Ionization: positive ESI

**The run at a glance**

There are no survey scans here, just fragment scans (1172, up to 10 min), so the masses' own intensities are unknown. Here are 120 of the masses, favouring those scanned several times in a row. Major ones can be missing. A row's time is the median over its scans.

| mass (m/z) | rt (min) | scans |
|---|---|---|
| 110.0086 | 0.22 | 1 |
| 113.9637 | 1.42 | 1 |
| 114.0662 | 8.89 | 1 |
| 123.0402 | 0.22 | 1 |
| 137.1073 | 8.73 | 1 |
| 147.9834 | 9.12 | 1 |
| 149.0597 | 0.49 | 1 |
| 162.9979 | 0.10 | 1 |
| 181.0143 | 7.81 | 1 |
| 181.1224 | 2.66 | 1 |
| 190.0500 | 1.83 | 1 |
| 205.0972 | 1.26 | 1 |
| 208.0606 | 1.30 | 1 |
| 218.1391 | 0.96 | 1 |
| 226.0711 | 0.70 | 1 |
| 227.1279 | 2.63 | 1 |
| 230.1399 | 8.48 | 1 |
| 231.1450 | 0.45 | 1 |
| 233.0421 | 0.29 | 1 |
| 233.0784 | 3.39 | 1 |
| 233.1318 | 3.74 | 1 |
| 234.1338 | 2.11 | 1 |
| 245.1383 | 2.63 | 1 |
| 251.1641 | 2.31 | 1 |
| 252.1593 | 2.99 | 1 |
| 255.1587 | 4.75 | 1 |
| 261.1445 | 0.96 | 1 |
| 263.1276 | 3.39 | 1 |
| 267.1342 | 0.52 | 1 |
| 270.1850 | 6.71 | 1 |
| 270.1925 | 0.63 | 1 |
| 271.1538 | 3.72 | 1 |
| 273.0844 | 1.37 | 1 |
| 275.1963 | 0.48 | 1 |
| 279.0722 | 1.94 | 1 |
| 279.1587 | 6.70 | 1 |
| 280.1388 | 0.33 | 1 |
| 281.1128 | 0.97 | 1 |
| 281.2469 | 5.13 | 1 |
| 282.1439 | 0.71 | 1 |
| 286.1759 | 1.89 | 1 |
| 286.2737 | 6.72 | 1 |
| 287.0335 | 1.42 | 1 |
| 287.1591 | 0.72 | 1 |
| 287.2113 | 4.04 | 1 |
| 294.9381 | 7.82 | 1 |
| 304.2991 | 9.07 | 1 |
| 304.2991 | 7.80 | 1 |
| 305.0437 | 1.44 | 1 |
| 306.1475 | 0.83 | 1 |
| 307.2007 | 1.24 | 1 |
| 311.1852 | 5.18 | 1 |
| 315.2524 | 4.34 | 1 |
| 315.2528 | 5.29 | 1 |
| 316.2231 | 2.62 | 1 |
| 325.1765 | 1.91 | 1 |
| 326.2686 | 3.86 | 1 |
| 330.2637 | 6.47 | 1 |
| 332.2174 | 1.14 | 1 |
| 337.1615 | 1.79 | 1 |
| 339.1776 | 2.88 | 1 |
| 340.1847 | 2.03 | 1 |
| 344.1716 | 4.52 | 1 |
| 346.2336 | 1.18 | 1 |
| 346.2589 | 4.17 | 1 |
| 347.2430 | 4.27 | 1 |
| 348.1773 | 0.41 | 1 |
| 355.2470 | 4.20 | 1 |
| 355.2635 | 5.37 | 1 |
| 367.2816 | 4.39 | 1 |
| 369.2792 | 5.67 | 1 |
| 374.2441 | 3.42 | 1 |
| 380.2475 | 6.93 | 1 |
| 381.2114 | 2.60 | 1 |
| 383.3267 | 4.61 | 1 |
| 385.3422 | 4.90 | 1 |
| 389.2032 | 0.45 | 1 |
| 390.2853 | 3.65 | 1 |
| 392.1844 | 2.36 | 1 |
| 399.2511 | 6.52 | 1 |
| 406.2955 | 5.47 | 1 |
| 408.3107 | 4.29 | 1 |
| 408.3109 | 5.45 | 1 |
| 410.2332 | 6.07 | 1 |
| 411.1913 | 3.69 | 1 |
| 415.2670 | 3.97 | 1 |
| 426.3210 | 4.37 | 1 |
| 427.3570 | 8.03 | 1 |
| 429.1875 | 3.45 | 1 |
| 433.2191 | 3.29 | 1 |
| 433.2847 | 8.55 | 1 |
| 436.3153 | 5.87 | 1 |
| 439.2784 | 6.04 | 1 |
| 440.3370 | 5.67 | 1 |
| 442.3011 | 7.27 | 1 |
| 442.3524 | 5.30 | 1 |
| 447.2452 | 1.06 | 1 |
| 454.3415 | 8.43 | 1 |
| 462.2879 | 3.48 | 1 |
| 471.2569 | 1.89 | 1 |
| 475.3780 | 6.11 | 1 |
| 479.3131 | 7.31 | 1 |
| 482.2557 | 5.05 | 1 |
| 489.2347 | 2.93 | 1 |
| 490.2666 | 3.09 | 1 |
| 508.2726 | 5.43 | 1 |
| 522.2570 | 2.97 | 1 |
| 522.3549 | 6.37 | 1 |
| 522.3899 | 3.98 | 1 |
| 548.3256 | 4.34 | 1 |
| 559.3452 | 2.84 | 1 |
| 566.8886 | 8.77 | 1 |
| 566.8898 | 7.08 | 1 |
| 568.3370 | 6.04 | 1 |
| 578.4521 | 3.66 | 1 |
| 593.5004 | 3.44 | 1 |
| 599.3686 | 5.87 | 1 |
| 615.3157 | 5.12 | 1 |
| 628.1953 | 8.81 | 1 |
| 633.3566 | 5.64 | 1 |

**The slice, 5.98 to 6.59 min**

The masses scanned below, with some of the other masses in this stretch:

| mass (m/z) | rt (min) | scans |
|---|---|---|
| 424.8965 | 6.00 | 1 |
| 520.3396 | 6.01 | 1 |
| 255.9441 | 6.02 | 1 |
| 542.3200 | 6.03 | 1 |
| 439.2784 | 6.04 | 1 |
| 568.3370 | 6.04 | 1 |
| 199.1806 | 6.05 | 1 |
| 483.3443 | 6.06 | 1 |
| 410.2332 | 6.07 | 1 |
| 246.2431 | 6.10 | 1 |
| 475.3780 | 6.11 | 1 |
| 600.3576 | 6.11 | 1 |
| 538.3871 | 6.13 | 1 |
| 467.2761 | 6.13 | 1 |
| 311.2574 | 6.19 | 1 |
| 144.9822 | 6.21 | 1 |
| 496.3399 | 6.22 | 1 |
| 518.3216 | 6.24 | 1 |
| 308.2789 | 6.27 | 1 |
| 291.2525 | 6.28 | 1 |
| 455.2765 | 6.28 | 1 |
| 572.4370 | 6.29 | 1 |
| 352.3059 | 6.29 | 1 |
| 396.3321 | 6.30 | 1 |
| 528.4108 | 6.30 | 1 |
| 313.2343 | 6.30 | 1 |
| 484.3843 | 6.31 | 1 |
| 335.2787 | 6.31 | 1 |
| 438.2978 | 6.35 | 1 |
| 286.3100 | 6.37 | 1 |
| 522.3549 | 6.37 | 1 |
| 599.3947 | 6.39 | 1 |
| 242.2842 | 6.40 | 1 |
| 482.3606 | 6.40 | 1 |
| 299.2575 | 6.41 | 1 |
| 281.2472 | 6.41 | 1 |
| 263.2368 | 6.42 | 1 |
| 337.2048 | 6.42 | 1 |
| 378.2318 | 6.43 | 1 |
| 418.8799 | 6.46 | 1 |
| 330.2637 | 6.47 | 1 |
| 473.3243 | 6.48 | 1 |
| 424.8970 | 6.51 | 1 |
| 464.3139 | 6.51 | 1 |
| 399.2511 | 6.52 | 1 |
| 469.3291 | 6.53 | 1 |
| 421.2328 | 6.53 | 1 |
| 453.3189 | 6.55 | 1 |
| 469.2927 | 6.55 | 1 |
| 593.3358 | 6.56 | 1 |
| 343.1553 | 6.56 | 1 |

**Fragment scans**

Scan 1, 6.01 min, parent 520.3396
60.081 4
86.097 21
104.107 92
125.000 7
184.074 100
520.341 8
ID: Lipid: LPC 18:2 (C26H50NO7P, [M+H]+). The chain is known only by its carbons and double bonds.
Fragment ions:
60.081 = C3H10N+
86.097 = C5H12N+
104.107 = C5H14NO+
125.000 = C2H6O4P+
184.074 = C5H15NO4P+
520.341 = C26H51NO7P+ precursor

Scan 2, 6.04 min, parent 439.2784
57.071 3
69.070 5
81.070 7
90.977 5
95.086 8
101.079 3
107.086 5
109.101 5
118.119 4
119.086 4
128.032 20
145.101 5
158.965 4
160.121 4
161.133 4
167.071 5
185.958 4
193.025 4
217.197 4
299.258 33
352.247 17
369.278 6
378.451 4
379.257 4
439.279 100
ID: Tentative composition C21H40N2NaO6+. This scan alone may not settle the call. Confidence 0.72.
Fragment ions:
57.071 = C4H9+
69.070 = C5H9+
81.070 = C6H9+
95.086 = C7H11+
107.086 = C8H11+
109.101 = C8H13+
119.086 = C9H11+
128.032 = C3H7NNaO3+
145.101 = C11H13+
161.133 = C12H17+
167.071 = C9H11O3+
299.258 = C18H35O3+
379.257 = C19H36N2NaO4+ loss of C2H4O2
439.279 = C21H40N2NaO6+ precursor

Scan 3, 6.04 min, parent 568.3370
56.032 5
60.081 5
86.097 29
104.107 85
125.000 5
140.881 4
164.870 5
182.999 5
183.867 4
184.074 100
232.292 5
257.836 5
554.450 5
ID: LPC 22:6, C30H50NO7P, [M+H]+; lysophosphatidylcholine by its class-specific fragments. The chain is known only by its carbons and double bonds.
Fragment ions:
60.081 = C3H10N+
86.097 = C5H12N+
104.107 = C5H14NO+
125.000 = C2H6O4P+
184.074 = C5H15NO4P+

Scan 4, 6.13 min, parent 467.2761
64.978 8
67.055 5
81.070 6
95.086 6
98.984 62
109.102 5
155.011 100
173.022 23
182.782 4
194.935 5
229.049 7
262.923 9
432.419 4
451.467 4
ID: C22H44O8P+; most likely C22H43O8P as [M+H]+. No structure assigned. Confidence 0.91.
Fragment ions:
67.055 = C5H7+
81.070 = C6H9+
95.086 = C7H11+
98.984 = H4O4P+
109.102 = C8H13+
155.011 = C3H8O5P+
173.022 = C3H10O6P+

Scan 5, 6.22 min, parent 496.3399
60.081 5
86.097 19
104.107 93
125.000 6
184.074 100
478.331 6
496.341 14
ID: Level 3: LPC 16:0 | C24H50NO7P | [M+H]+.
Fragment ions:
60.081 = C3H10N+
86.097 = C5H12N+
104.107 = C5H14NO+
125.000 = C2H6O4P+
184.074 = C5H15NO4P+
478.331 = C24H49NO6P+ loss of H2O
496.341 = C24H51NO7P+ precursor

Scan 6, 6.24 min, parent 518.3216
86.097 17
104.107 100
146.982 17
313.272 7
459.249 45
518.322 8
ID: Comes out with scan 5, and together they fit one molecule, C24H50NO7P, as [M+H]+ there and [M+Na]+ here. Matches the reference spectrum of LPC 16:0: C24H50NO7P, ion [M+Na]+. The spectrum gives chain length, not branching or attachment site.
Fragment ions:
86.097 = C5H12N+
104.107 = C5H14NO+
146.982 = C2H5NaO4P+
459.249 = C21H41NaO7P+ loss of C3H9N
518.322 = C24H50NNaO7P+ precursor

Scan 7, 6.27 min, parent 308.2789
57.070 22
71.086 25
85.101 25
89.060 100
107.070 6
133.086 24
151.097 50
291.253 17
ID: C16H38NO4+; most likely C16H34O4 as [M+NH4]+. No structure assigned. Confidence 0.98.
Chance of each structure for C16H34O4 [M+NH4]+:
2-[2-(2-decoxyethoxy)ethoxy]ethanol, CCCCCCCCCCOCCOCCOCCO, p=0.49
2-[2-[2-(8-methylnonoxy)ethoxy]ethoxy]ethanol, CC(C)CCCCCCCOCCOCCOCCO, p=0.14
2-[2-[2-(3-methylnonoxy)ethoxy]ethoxy]ethanol, CCCCCCC(C)CCOCCOCCOCCO, p=0.06
2-[2-[2-(7-methylnonoxy)ethoxy]ethoxy]ethanol, CCC(C)CCCCCCOCCOCCOCCO, p=0.04
other, p=0.27
Fragment ions:
57.070 = C4H9+
71.086 = C5H11+
85.101 = C6H13+
107.070 = C4H11O3+
151.097 = C6H15O4+
291.253 = C16H35O4+ loss of NH3

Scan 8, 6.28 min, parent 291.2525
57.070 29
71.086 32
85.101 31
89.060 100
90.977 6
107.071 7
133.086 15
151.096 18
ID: Elutes with scan 7, and together they fit one molecule, C16H34O4, as [M+NH4]+ there and [M+H]+ here. So this ion is probably C16H35O4+.
Fragment ions:
57.070 = C4H9+
71.086 = C5H11+
85.101 = C6H13+
107.071 = C4H11O3+
151.096 = C6H15O4+

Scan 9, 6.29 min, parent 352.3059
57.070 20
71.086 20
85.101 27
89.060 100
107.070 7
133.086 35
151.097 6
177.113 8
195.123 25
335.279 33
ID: C18H42NO5+; most likely C18H38O5 as [M+NH4]+. No structure assigned. Confidence 0.97. Class: Organooxygen compounds.
Chance of each structure for C18H38O5 [M+NH4]+:
2-[2-[2-(2-decoxyethoxy)ethoxy]ethoxy]ethanol, CCCCCCCCCCOCCOCCOCCOCCO, p=0.37
2-[2-[2-[2-(8-methylnonoxy)ethoxy]ethoxy]ethoxy]ethanol, CC(C)CCCCCCCOCCOCCOCCOCCO, p=0.05
other, p=0.58
Fragment ions:
57.070 = C4H9+
71.086 = C5H11+
85.101 = C6H13+
107.070 = C4H11O3+
151.097 = C6H15O4+
195.123 = C8H19O5+
335.279 = C18H39O5+ loss of NH3

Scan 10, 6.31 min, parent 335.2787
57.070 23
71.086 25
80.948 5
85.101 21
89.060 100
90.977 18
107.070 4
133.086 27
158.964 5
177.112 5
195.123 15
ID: Appears at about the same time as scan 9, and the two masses fit one molecule, C18H38O5, as [M+NH4]+ there and [M+H]+ here. [M+H]+ of C18H38O5; a weak lead is 2-[2-[2-(2-decoxyethoxy)ethoxy]ethoxy]ethanol, CCCCCCCCCCOCCOCCOCCOCCO or something close to it. Confidence 0.68.
Fragment ions:
57.070 = C4H9+
71.086 = C5H11+
85.101 = C6H13+
107.070 = C4H11O3+
195.123 = C8H19O5+

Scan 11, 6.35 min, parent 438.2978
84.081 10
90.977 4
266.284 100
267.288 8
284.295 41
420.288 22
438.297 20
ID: [M+H]+ of LPE O-16:1, C21H44NO6P; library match, given at the level the spectrum supports. The chain is known only by its carbons and double bonds.
Fragment ions:
84.081 = C5H10N+
266.284 = C18H36N+
284.295 = C18H38NO+
420.288 = C21H43NO5P+ loss of H2O
438.297 = C21H45NO6P+ precursor

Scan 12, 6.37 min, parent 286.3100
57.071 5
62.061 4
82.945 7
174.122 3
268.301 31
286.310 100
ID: C18H40NO+; most likely C18H39NO as [M+H]+. No structure assigned. Confidence 0.90.
Fragment ions:
57.071 = C4H9+
62.061 = C2H8NO+
268.301 = C18H38N+ loss of H2O
286.310 = C18H40NO+ precursor

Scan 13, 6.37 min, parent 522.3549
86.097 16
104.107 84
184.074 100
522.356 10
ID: Fragments are those of a lysophosphatidylcholine. Mass fits LPC 18:1, C26H52NO7P, as [M+H]+. The chain is known only by its carbons and double bonds.
Fragment ions:
86.097 = C5H12N+
104.107 = C5H14NO+
184.074 = C5H15NO4P+
522.356 = C26H53NO7P+ precursor

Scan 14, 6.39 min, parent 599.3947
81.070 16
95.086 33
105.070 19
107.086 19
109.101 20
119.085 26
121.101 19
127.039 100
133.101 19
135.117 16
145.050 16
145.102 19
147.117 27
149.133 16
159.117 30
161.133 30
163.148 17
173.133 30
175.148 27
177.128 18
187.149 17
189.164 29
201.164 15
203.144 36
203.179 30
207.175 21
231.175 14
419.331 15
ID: C36H55O7+; most likely C36H54O7 as [M+H]+. No structure assigned. Confidence 0.73.
Fragment ions:
81.070 = C6H9+
95.086 = C7H11+
105.070 = C8H9+
107.086 = C8H11+
109.101 = C8H13+
119.085 = C9H11+
121.101 = C9H13+
127.039 = C6H7O3+
133.101 = C10H13+
135.117 = C10H15+
145.050 = C6H9O4+
145.102 = C11H13+
147.117 = C11H15+
149.133 = C11H17+
159.117 = C12H15+
161.133 = C12H17+
163.148 = C12H19+
173.133 = C13H17+
175.148 = C13H19+
177.128 = C12H17O+
187.149 = C14H19+
189.164 = C14H21+
201.164 = C15H21+
203.144 = C14H19O+
203.179 = C15H23+
207.175 = C14H23O+
231.175 = C16H23O+
419.331 = C30H43O+

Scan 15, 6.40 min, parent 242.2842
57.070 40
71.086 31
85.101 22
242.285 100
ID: The ion is C16H36N+. Confidence 1.00.
Fragment ions:
57.070 = C4H9+
71.086 = C5H11+
85.101 = C6H13+
242.285 = C16H36N+ precursor

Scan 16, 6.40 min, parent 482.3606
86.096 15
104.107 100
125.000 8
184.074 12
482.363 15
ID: C24H52NO6P, seen as [M+H]+: LPC O-16:0.
Fragment ions:
86.096 = C5H12N+
104.107 = C5H14NO+
125.000 = C2H6O4P+
184.074 = C5H15NO4P+
482.363 = C24H53NO6P+ precursor

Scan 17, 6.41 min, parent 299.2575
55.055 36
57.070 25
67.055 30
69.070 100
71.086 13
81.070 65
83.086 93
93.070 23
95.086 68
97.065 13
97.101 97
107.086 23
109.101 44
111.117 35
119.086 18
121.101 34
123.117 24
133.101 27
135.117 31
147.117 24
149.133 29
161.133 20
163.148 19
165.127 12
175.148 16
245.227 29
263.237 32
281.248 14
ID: The ion is C18H35O3+. Confidence 1.00.
Fragment ions:
55.055 = C4H7+
57.070 = C4H9+
67.055 = C5H7+
69.070 = C5H9+
71.086 = C5H11+
81.070 = C6H9+
83.086 = C6H11+
93.070 = C7H9+
95.086 = C7H11+
97.065 = C6H9O+
97.101 = C7H13+
107.086 = C8H11+
109.101 = C8H13+
111.117 = C8H15+
119.086 = C9H11+
121.101 = C9H13+
123.117 = C9H15+
133.101 = C10H13+
135.117 = C10H15+
147.117 = C11H15+
149.133 = C11H17+
161.133 = C12H17+
163.148 = C12H19+
245.227 = C18H29+ loss of 3 H2O
263.237 = C18H31O+ loss of 2 H2O
281.248 = C18H33O2+ loss of H2O

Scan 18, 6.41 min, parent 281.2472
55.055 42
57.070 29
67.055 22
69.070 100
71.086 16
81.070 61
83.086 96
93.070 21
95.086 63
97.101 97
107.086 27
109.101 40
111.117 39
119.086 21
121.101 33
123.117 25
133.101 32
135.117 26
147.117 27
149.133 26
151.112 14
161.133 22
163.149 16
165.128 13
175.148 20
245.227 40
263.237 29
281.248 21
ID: The ion is C18H33O2+. Confidence 1.00.
Fragment ions:
55.055 = C4H7+
57.070 = C4H9+
67.055 = C5H7+
69.070 = C5H9+
71.086 = C5H11+
81.070 = C6H9+
83.086 = C6H11+
93.070 = C7H9+
95.086 = C7H11+
97.101 = C7H13+
107.086 = C8H11+
109.101 = C8H13+
111.117 = C8H15+
119.086 = C9H11+
121.101 = C9H13+
123.117 = C9H15+
133.101 = C10H13+
135.117 = C10H15+
147.117 = C11H15+
149.133 = C11H17+
151.112 = C10H15O+
163.149 = C12H19+
165.128 = C11H17O+
245.227 = C18H29+ loss of 2 H2O
263.237 = C18H31O+ loss of H2O
281.248 = C18H33O2+ precursor

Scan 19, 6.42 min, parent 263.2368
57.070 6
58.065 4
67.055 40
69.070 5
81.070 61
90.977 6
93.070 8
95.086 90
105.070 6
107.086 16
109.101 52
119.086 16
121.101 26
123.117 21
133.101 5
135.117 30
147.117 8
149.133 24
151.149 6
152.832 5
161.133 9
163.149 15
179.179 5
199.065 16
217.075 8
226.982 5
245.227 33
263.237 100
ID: The ion is C18H31O+. Confidence 1.00. Class: Fatty Acyls.
Fragment ions:
57.070 = C4H9+
67.055 = C5H7+
69.070 = C5H9+
81.070 = C6H9+
93.070 = C7H9+
95.086 = C7H11+
105.070 = C8H9+
107.086 = C8H11+
109.101 = C8H13+
119.086 = C9H11+
121.101 = C9H13+
123.117 = C9H15+
133.101 = C10H13+
135.117 = C10H15+
147.117 = C11H15+
149.133 = C11H17+
151.149 = C11H19+
161.133 = C12H17+
163.149 = C12H19+
179.179 = C13H23+ loss of C5H8O
245.227 = C18H29+ loss of H2O
263.237 = C18H31O+ precursor

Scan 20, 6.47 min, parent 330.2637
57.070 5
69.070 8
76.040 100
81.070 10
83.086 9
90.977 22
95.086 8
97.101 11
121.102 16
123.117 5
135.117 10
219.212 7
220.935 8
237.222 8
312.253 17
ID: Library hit: 3-hydroxyhexadecanoyl glycine; C18H35NO4; [M+H]+; CCCCCCCCCCCCCC(O)CC(=O)NCC(=O)O. The spectrum does not place double bonds or branches.
Fragment ions:
57.070 = C4H9+
69.070 = C5H9+
76.040 = C2H6NO2+
81.070 = C6H9+
83.086 = C6H11+
95.086 = C7H11+
97.101 = C7H13+
121.102 = C9H13+
123.117 = C9H15+
135.117 = C10H15+
219.212 = C16H27+
237.222 = C16H29O+ loss of C2H7NO3
312.253 = C18H34NO3+ loss of H2O

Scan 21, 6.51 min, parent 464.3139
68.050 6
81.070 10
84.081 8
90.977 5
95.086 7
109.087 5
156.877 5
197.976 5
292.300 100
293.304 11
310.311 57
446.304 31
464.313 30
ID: [M+H]+ of LPE O-18:2, C23H46NO6P. Confidence 0.94.
Fragment ions:
68.050 = C4H6N+
81.070 = C6H9+
84.081 = C5H10N+
95.086 = C7H11+
292.300 = C20H38N+
310.311 = C20H40NO+
446.304 = C23H45NO5P+ loss of H2O
464.313 = C23H47NO6P+ precursor

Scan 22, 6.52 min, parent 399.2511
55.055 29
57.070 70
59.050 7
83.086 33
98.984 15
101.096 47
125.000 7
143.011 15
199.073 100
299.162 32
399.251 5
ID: [M+H]+ of C18H39O7P, probably Tri(butoxyethyl)phosphate, CCCCOCCOP(=O)(OCCOCCCC)OCCOCCCC. Confidence 0.86.
Chance of each structure for C18H39O7P [M+H]+:
Tri(butoxyethyl)phosphate, CCCCOCCOP(=O)(OCCOCCCC)OCCOCCCC, p=0.86
other, p=0.14
Fragment ions:
55.055 = C4H7+
57.070 = C4H9+ from *CCCC
59.050 = C3H7O+
83.086 = C6H11+
98.984 = H4O4P+
101.096 = C6H13O+ from *CCOCCCC
125.000 = C2H6O4P+
143.011 = C2H8O5P+
199.073 = C6H16O5P+
299.162 = C12H28O6P+ from *OP(=O)(OCCOCCCC)OCCOCCCC
399.251 = C18H40O7P+ precursor

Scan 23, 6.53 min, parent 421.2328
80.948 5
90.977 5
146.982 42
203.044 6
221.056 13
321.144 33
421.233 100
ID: Comes out with scan 22, and together they fit one molecule, C18H39O7P, as [M+H]+ there and [M+Na]+ here. So this ion is probably C18H39NaO7P+.
Chance of each structure for C18H39O7P [M+Na]+:
Tri(butoxyethyl)phosphate, CCCCOCCOP(=O)(OCCOCCCC)OCCOCCCC, p=0.17
other, p=0.83
Fragment ions:
146.982 = C2H5NaO4P+
203.044 = C6H13NaO4P+
221.056 = C6H15NaO5P+
321.144 = C12H27NaO6P+
421.233 = C18H39NaO7P+ precursor

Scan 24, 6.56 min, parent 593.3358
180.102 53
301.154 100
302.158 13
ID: The ion is C33H45N4O6+. Confidence 1.00.
Fragment ions:
180.102 = C10H14NO2+
301.154 = C17H21N2O3+

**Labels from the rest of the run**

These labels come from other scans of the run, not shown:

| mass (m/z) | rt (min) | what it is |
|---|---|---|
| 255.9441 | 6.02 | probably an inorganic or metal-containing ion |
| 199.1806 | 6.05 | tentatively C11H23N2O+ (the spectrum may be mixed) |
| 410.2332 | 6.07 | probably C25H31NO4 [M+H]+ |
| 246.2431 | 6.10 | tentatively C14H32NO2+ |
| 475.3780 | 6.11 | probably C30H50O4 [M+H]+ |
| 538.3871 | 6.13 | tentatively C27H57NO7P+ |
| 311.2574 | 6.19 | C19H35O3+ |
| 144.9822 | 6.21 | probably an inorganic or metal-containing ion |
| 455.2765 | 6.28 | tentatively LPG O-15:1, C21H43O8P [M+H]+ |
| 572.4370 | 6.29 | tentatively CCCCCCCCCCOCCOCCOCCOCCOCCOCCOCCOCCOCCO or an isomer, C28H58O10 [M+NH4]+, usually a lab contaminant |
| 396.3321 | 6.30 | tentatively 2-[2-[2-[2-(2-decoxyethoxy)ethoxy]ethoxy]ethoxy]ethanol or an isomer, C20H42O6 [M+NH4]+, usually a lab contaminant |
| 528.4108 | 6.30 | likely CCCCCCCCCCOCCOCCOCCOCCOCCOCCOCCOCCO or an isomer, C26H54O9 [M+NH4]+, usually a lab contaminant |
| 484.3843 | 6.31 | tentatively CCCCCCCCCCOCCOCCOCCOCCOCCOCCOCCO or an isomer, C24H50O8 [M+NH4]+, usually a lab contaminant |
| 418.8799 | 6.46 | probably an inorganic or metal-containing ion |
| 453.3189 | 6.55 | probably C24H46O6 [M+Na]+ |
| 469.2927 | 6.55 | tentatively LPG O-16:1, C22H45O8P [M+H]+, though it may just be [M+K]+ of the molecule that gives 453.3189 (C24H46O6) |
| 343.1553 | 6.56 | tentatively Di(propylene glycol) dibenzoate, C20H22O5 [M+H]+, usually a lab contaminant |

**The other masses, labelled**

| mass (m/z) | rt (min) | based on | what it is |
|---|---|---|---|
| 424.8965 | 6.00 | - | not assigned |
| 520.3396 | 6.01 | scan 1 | LPC 18:2, C26H50NO7P [M+H]+ |
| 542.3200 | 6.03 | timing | probably [M+Na]+ of the molecule that gives 520.3396 (LPC 18:2) |
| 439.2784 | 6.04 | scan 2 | tentatively C21H40N2NaO6+ |
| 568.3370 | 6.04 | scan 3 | LPC 22:6, C30H50NO7P [M+H]+ |
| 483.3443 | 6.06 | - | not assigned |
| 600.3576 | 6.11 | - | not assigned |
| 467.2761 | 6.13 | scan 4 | probably C22H43O8P [M+H]+ |
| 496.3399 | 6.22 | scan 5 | LPC 16:0, C24H50NO7P [M+H]+ |
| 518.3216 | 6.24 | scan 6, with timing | probably [M+Na]+ of the molecule that gives 496.3399 (LPC 16:0) |
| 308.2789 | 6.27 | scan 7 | probably C16H34O4 [M+NH4]+ |
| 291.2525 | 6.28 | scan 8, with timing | probably [M+H]+ of the molecule that gives 308.2789 (C16H34O4) |
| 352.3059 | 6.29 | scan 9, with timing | probably [M+NH4]+ of the molecule that gives 335.2787 (C18H38O5), usually a lab contaminant |
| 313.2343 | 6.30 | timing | probably [M+Na]+ of the molecule that gives 308.2789 (C16H34O4) |
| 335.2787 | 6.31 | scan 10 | tentatively 2-[2-[2-(2-decoxyethoxy)ethoxy]ethoxy]ethanol or an isomer, C18H38O5 [M+H]+, usually a lab contaminant |
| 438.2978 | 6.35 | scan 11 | putatively LPE O-16:1, C21H44NO6P [M+H]+ |
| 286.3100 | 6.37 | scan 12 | probably C18H39NO [M+H]+ |
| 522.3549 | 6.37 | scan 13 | LPC 18:1, C26H52NO7P [M+H]+ |
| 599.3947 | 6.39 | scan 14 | probably C36H54O7 [M+H]+ |
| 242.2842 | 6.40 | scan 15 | C16H36N+ |
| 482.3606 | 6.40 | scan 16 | putatively LPC O-16:0, C24H52NO6P [M+H]+ |
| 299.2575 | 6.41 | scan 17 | C18H35O3+ |
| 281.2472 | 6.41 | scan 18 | C18H33O2+ |
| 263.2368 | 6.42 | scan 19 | C18H31O+ |
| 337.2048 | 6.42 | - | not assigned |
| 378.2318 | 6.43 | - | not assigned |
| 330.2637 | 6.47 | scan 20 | putatively 3-hydroxyhexadecanoyl glycine or an isomer, C18H35NO4 [M+H]+ |
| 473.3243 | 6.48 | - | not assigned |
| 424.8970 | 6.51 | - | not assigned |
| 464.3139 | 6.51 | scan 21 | LPE O-18:2, C23H46NO6P [M+H]+ |
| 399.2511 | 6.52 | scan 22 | likely Tri(butoxyethyl)phosphate, C18H39O7P [M+H]+, usually a lab contaminant |
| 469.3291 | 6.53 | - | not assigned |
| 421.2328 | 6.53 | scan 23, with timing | probably [M+Na]+ of the molecule that gives 399.2511 (likely Tri(butoxyethyl)phosphate), usually a lab contaminant |
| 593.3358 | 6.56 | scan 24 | C33H45N4O6+ |

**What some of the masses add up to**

- At 6.01 min, 2 masses probably come from one molecule, LPC 18:2 (C26H50NO7P): 520.3396 [M+H]+ and 542.3200 [M+Na]+.
- At 6.22 min, 2 masses probably come from one molecule, LPC 16:0 (C24H50NO7P): 496.3399 [M+H]+ and 518.3216 [M+Na]+.
- At 6.27 min, 3 masses probably come from one molecule, C16H34O4: 308.2789 [M+NH4]+, 291.2525 [M+H]+ and 313.2343 [M+Na]+.
- At 6.31 min, 2 masses probably come from one molecule, tentatively 2-[2-[2-(2-decoxyethoxy)ethoxy]ethoxy]ethanol or an isomer (C18H38O5), usually a lab contaminant: 335.2787 [M+H]+ and 352.3059 [M+NH4]+.
- At 6.52 min, 2 masses probably come from one molecule, likely Tri(butoxyethyl)phosphate (C18H39O7P), usually a lab contaminant: 399.2511 [M+H]+ and 421.2328 [M+Na]+.